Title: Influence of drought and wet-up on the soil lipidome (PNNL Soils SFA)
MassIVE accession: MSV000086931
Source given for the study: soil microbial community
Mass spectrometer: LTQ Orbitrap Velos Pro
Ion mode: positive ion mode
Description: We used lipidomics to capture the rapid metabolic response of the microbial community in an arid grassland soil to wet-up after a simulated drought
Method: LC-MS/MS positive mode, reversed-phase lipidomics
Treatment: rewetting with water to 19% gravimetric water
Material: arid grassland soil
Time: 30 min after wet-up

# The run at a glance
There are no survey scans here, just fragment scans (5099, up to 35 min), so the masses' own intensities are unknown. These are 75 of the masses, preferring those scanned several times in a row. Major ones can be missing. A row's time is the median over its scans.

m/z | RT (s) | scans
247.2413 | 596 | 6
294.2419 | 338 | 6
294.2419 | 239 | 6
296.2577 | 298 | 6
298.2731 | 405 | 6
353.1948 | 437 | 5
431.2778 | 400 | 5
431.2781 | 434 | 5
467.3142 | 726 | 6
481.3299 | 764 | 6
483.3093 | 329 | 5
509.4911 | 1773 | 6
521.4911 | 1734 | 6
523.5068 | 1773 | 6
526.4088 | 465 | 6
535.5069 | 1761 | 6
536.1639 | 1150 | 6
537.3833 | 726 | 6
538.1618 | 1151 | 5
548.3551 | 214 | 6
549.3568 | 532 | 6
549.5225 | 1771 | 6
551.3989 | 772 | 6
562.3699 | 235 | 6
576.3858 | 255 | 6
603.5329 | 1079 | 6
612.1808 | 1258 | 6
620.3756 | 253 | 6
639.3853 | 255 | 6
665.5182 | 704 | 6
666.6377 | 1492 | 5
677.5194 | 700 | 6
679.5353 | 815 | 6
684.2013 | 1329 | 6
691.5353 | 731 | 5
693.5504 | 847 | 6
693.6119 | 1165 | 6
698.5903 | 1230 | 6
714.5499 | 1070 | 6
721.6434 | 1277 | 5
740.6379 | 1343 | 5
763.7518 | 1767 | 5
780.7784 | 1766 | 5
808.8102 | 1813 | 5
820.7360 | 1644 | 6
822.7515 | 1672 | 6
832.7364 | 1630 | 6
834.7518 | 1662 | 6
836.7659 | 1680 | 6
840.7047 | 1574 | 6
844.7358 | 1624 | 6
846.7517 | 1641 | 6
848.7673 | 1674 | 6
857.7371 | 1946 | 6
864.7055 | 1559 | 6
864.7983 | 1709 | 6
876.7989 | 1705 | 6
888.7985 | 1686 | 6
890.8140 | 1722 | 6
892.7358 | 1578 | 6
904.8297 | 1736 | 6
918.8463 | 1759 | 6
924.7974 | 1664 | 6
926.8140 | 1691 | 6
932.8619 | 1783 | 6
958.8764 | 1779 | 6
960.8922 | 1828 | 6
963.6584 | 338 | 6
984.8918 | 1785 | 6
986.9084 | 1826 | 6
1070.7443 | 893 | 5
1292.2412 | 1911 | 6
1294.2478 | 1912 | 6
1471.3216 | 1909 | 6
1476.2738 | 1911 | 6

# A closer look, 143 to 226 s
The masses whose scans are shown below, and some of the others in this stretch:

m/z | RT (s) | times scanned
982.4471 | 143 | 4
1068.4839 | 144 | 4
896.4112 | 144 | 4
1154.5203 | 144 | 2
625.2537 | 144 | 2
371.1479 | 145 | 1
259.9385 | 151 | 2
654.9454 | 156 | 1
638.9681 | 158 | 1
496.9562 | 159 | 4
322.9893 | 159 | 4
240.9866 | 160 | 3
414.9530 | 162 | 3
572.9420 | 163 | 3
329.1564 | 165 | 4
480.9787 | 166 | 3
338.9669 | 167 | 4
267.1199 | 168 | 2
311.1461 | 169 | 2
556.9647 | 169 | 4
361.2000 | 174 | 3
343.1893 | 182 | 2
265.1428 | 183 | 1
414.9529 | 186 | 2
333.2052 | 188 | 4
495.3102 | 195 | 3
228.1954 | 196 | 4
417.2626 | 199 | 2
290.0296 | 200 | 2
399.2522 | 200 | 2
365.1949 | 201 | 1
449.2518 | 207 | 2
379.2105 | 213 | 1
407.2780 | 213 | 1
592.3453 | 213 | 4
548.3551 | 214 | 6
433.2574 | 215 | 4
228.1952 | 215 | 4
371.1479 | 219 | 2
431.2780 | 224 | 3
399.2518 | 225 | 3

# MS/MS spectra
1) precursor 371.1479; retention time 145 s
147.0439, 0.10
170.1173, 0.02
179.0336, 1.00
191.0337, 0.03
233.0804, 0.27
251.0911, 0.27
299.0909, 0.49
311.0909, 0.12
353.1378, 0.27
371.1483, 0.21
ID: Ion formula C21H23O6+; adduct and structure open. Estimated probability 1.00.
Peak assignments:
- 147.0439 C9H7O2+
- 179.0336 C9H7O4+
- 233.0804 C13H13O4+
- 251.0911 C13H15O5+
- 299.0909 C17H15O5+ (loss of C4H8O)
- 311.0909 C18H15O5+ (loss of C3H8O)
- 353.1378 C21H21O5+ (loss of H2O)
- 371.1483 C21H23O6+ (precursor)

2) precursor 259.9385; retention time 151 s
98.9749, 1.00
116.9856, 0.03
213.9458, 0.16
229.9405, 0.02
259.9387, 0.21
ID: Reads as inorganic or metal-containing ion. Estimated probability 0.80.

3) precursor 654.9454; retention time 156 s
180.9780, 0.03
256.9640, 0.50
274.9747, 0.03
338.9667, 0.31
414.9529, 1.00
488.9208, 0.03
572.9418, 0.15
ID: Reads as inorganic or metal-containing ion. Estimated probability 0.80.

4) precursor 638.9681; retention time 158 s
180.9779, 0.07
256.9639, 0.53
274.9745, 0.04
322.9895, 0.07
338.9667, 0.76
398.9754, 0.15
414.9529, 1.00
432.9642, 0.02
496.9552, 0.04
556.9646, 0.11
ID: Reads as inorganic or metal-containing ion. Estimated probability 0.80.

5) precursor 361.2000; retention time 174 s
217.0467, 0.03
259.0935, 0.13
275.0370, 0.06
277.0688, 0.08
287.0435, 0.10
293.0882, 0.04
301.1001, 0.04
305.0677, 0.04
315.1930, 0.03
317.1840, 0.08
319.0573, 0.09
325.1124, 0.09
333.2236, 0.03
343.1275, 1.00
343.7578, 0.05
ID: Tentative composition C21H29O5+. Some main peaks are unassigned, so the spectrum may be mixed.

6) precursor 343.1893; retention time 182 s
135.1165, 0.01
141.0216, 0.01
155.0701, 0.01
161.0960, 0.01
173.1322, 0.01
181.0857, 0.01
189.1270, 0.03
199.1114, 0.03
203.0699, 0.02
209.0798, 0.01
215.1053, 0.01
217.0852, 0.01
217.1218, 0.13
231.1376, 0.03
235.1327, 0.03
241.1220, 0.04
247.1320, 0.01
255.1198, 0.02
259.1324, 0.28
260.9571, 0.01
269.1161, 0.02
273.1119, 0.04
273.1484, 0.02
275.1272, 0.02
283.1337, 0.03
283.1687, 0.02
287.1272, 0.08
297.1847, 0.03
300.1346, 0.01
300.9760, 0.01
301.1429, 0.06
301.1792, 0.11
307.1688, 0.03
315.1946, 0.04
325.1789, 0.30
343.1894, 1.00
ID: Ion formula C21H27O4+; adduct and structure open. Estimated probability 0.99.
Peak assignments:
- 181.0857 C10H13O3+
- 189.1270 C13H17O+
- 199.1114 C14H15O+
- 203.0699 C12H11O3+
- 217.0852 C13H13O3+
- 217.1218 C14H17O2+
- 231.1376 C15H19O2+
- 235.1327 C14H19O3+
- 241.1220 C16H17O2+
- 259.1324 C16H19O3+ (loss of C5H8O)
- 269.1161 C17H17O3+ (loss of C4H10O)
- 273.1119 C16H17O4+ (loss of C5H10)
- 273.1484 C17H21O3+ (loss of C4H6O)
- 275.1272 C16H19O4+ (loss of C5H8)
- 283.1687 C19H23O2+ (loss of C2H4O2)
- 287.1272 C17H19O4+ (loss of C4H8)
- 297.1847 C20H25O2+ (loss of CH2O2)
- 301.1429 C18H21O4+ (loss of C3H6)
- 301.1792 C19H25O3+ (loss of C2H2O)
- 307.1688 C21H23O2+ (loss of 2 H2O)
- 315.1946 C20H27O3+ (loss of CO)
- 325.1789 C21H25O3+ (loss of H2O)
- 343.1894 C21H27O4+ (precursor)

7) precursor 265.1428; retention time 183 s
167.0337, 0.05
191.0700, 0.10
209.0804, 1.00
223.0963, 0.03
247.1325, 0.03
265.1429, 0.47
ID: Ion formula C15H21O4+; adduct and structure open. Estimated probability 1.00.
Peak assignments:
- 167.0337 C8H7O4+ (loss of C7H14)
- 191.0700 C11H11O3+ (loss of C4H10O)
- 209.0804 C11H13O4+ (loss of C4H8)
- 265.1429 C15H21O4+ (precursor)

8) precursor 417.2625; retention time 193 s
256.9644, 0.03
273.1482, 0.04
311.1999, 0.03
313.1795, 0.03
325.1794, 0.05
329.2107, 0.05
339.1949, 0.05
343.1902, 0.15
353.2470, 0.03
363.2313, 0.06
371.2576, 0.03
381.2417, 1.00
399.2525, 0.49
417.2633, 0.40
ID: Ion formula C25H37O5+; adduct and structure open. Estimated probability 0.98.
Peak assignments:
- 329.2107 C21H29O3+ (loss of C4H8O2)
- 339.1949 C22H27O3+
- 343.1902 C21H27O4+ (loss of C4H10O)
- 363.2313 C25H31O2+ (loss of 3 H2O)
- 381.2417 C25H33O3+ (loss of 2 H2O)
- 399.2525 C25H35O4+ (loss of H2O)
- 417.2633 C25H37O5+ (precursor)

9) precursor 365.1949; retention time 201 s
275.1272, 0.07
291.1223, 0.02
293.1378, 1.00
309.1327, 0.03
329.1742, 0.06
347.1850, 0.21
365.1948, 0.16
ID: C20H29O6+; most likely C20H28O6 as [M+H]+. No structure assigned. Estimated probability 0.93.
Peak assignments:
- 275.1272 C16H19O4+ (loss of C4H10O2)
- 293.1378 C16H21O5+ (loss of C4H8O)
- 329.1742 C20H25O4+ (loss of 2 H2O)
- 347.1850 C20H27O5+ (loss of H2O)
- 365.1948 C20H29O6+ (precursor)

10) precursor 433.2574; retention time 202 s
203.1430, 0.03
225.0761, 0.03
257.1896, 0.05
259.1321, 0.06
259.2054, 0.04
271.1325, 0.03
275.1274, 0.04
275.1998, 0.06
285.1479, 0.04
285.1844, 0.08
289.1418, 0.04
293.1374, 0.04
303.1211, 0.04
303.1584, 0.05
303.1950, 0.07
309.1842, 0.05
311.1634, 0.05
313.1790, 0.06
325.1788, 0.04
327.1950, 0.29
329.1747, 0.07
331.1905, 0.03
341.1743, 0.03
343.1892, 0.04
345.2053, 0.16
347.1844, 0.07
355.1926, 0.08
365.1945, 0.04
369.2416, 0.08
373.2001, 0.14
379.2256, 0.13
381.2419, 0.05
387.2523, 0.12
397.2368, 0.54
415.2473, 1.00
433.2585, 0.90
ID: Ion formula C25H37O6+; adduct and structure open. Estimated probability 0.99.
Peak assignments:
- 257.1896 C18H25O+
- 259.1321 C16H19O3+
- 275.1998 C18H27O2+
- 285.1844 C19H25O2+
- 289.1418 C17H21O4+
- 303.1584 C18H23O4+
- 303.1950 C19H27O3+
- 313.1790 C20H25O3+
- 327.1950 C21H27O3+
- 329.1747 C20H25O4+
- 343.1892 C21H27O4+ (loss of C4H10O2)
- 345.2053 C21H29O4+ (loss of C4H8O2)
- 347.1844 C20H27O5+ (loss of C5H10O)
- 369.2416 C24H33O3+ (loss of CH2O2 + H2O)
- 373.2001 C22H29O5+ (loss of C3H8O)
- 379.2256 C25H31O3+ (loss of 3 H2O)
- 387.2523 C24H35O4+ (loss of CH2O2)
- 397.2368 C25H33O4+ (loss of 2 H2O)
- 415.2473 C25H35O5+ (loss of H2O)
- 433.2585 C25H37O6+ (precursor)

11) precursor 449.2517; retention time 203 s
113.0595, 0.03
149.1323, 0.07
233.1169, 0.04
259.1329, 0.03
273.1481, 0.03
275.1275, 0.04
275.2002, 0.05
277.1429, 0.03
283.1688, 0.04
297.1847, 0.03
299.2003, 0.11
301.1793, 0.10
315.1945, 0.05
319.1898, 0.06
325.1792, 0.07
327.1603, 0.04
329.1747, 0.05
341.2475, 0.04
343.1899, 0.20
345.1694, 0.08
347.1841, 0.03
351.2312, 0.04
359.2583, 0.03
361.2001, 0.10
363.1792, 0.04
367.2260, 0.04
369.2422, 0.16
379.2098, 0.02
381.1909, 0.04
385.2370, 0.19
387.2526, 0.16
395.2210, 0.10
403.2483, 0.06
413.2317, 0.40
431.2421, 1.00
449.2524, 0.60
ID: C25H37O7+; most likely C25H36O7 as [M+H]+. No structure assigned. Estimated probability 0.95.
Peak assignments:
- 149.1323 C11H17+
- 275.1275 C16H19O4+
- 275.2002 C18H27O2+
- 299.2003 C20H27O2+
- 301.1793 C19H25O3+
- 315.1945 C20H27O3+
- 319.1898 C19H27O4+
- 329.1747 C20H25O4+
- 343.1899 C21H27O4+
- 345.1694 C20H25O5+
- 351.2312 C24H31O2+
- 361.2001 C21H29O5+ (loss of C4H8O2)
- 367.2260 C24H31O3+
- 369.2422 C24H33O3+ (loss of CH4O4)
- 385.2370 C24H33O4+ (loss of CH2O2 + H2O)
- 387.2526 C24H35O4+ (loss of CH2O3)
- 395.2210 C25H31O4+ (loss of 3 H2O)
- 403.2483 C24H35O5+ (loss of CH2O2)
- 413.2317 C25H33O5+ (loss of 2 H2O)
- 431.2421 C25H35O6+ (loss of H2O)
- 449.2524 C25H37O7+ (precursor)

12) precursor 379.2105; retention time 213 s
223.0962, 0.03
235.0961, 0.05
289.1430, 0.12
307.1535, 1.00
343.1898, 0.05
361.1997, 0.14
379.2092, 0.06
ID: Ion formula C21H31O6+; adduct and structure open. Estimated probability 1.00.
Peak assignments:
- 235.0961 C13H15O4+
- 289.1430 C17H21O4+ (loss of C4H10O2)
- 307.1535 C17H23O5+ (loss of C4H8O)
- 343.1898 C21H27O4+ (loss of 2 H2O)
- 361.1997 C21H29O5+ (loss of H2O)
- 379.2092 C21H31O6+ (precursor)

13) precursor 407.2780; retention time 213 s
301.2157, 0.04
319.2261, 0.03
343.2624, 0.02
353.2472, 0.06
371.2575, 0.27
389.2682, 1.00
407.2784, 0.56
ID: Ion formula C24H39O5+; adduct and structure open. Estimated probability 0.99. Class: Prenol lipids.
Peak assignments:
- 353.2472 C24H33O2+ (loss of 3 H2O)
- 371.2575 C24H35O3+ (loss of 2 H2O)
- 389.2682 C24H37O4+ (loss of H2O)
- 407.2784 C24H39O5+ (precursor)

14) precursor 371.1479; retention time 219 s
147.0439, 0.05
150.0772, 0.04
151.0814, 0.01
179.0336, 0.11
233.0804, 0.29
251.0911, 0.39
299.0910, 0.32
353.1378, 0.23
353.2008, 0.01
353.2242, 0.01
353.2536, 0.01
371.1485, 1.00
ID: Ion formula C21H23O6+; adduct and structure open. Estimated probability 1.00.
Peak assignments:
- 147.0439 C9H7O2+
- 179.0336 C9H7O4+
- 233.0804 C13H13O4+
- 251.0911 C13H15O5+
- 299.0910 C17H15O5+ (loss of C4H8O)
- 353.1378 C21H21O5+ (loss of H2O)
- 371.1485 C21H23O6+ (precursor)

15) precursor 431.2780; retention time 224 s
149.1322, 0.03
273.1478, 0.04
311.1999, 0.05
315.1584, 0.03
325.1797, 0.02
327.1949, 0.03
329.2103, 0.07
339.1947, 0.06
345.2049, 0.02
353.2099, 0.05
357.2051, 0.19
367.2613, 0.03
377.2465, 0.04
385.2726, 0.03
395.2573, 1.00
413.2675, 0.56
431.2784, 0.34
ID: Ion formula C26H39O5+; adduct and structure open. Estimated probability 1.00.
Peak assignments:
- 273.1478 C17H21O3+
- 311.1999 C21H27O2+
- 329.2103 C21H29O3+
- 353.2099 C23H29O3+
- 357.2051 C22H29O4+ (loss of C4H10O)
- 377.2465 C26H33O2+ (loss of 3 H2O)
- 395.2573 C26H35O3+ (loss of 2 H2O)
- 413.2675 C26H37O4+ (loss of H2O)
- 431.2784 C26H39O5+ (precursor)

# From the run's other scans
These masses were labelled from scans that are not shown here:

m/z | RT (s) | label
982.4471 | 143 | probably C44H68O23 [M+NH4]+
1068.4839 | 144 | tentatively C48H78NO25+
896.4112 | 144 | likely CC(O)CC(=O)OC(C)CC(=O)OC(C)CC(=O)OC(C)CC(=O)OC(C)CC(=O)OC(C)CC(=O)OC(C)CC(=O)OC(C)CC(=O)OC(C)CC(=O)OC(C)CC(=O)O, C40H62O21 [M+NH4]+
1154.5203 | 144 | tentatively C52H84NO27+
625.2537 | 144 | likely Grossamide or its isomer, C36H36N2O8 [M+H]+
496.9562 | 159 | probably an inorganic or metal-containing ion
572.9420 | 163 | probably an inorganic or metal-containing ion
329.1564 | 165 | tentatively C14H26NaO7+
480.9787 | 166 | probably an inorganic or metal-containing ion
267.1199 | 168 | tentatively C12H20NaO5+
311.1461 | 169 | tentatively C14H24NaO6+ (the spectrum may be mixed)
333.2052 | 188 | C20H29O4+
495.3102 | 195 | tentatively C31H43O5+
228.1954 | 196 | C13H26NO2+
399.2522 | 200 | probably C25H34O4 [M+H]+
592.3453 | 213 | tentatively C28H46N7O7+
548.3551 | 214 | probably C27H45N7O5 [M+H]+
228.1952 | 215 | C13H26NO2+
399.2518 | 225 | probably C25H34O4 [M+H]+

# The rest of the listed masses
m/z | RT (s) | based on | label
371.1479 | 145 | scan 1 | C21H23O6+
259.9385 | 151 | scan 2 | probably an inorganic or metal-containing ion
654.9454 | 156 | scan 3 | probably an inorganic or metal-containing ion
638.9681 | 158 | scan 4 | probably an inorganic or metal-containing ion
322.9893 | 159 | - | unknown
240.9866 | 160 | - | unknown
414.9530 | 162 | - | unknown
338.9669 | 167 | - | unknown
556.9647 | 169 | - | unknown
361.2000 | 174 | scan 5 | tentatively C21H29O5+ (the spectrum may be mixed)
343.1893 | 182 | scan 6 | C21H27O4+
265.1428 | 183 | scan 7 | C15H21O4+
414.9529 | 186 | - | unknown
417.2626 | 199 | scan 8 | C25H37O5+
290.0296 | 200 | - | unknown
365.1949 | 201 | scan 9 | probably C20H28O6 [M+H]+
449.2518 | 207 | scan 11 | probably C25H36O7 [M+H]+
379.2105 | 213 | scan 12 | C21H31O6+
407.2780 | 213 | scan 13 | C24H39O5+
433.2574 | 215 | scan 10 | C25H37O6+
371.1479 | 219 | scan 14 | C21H23O6+
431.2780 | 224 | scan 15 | C26H39O5+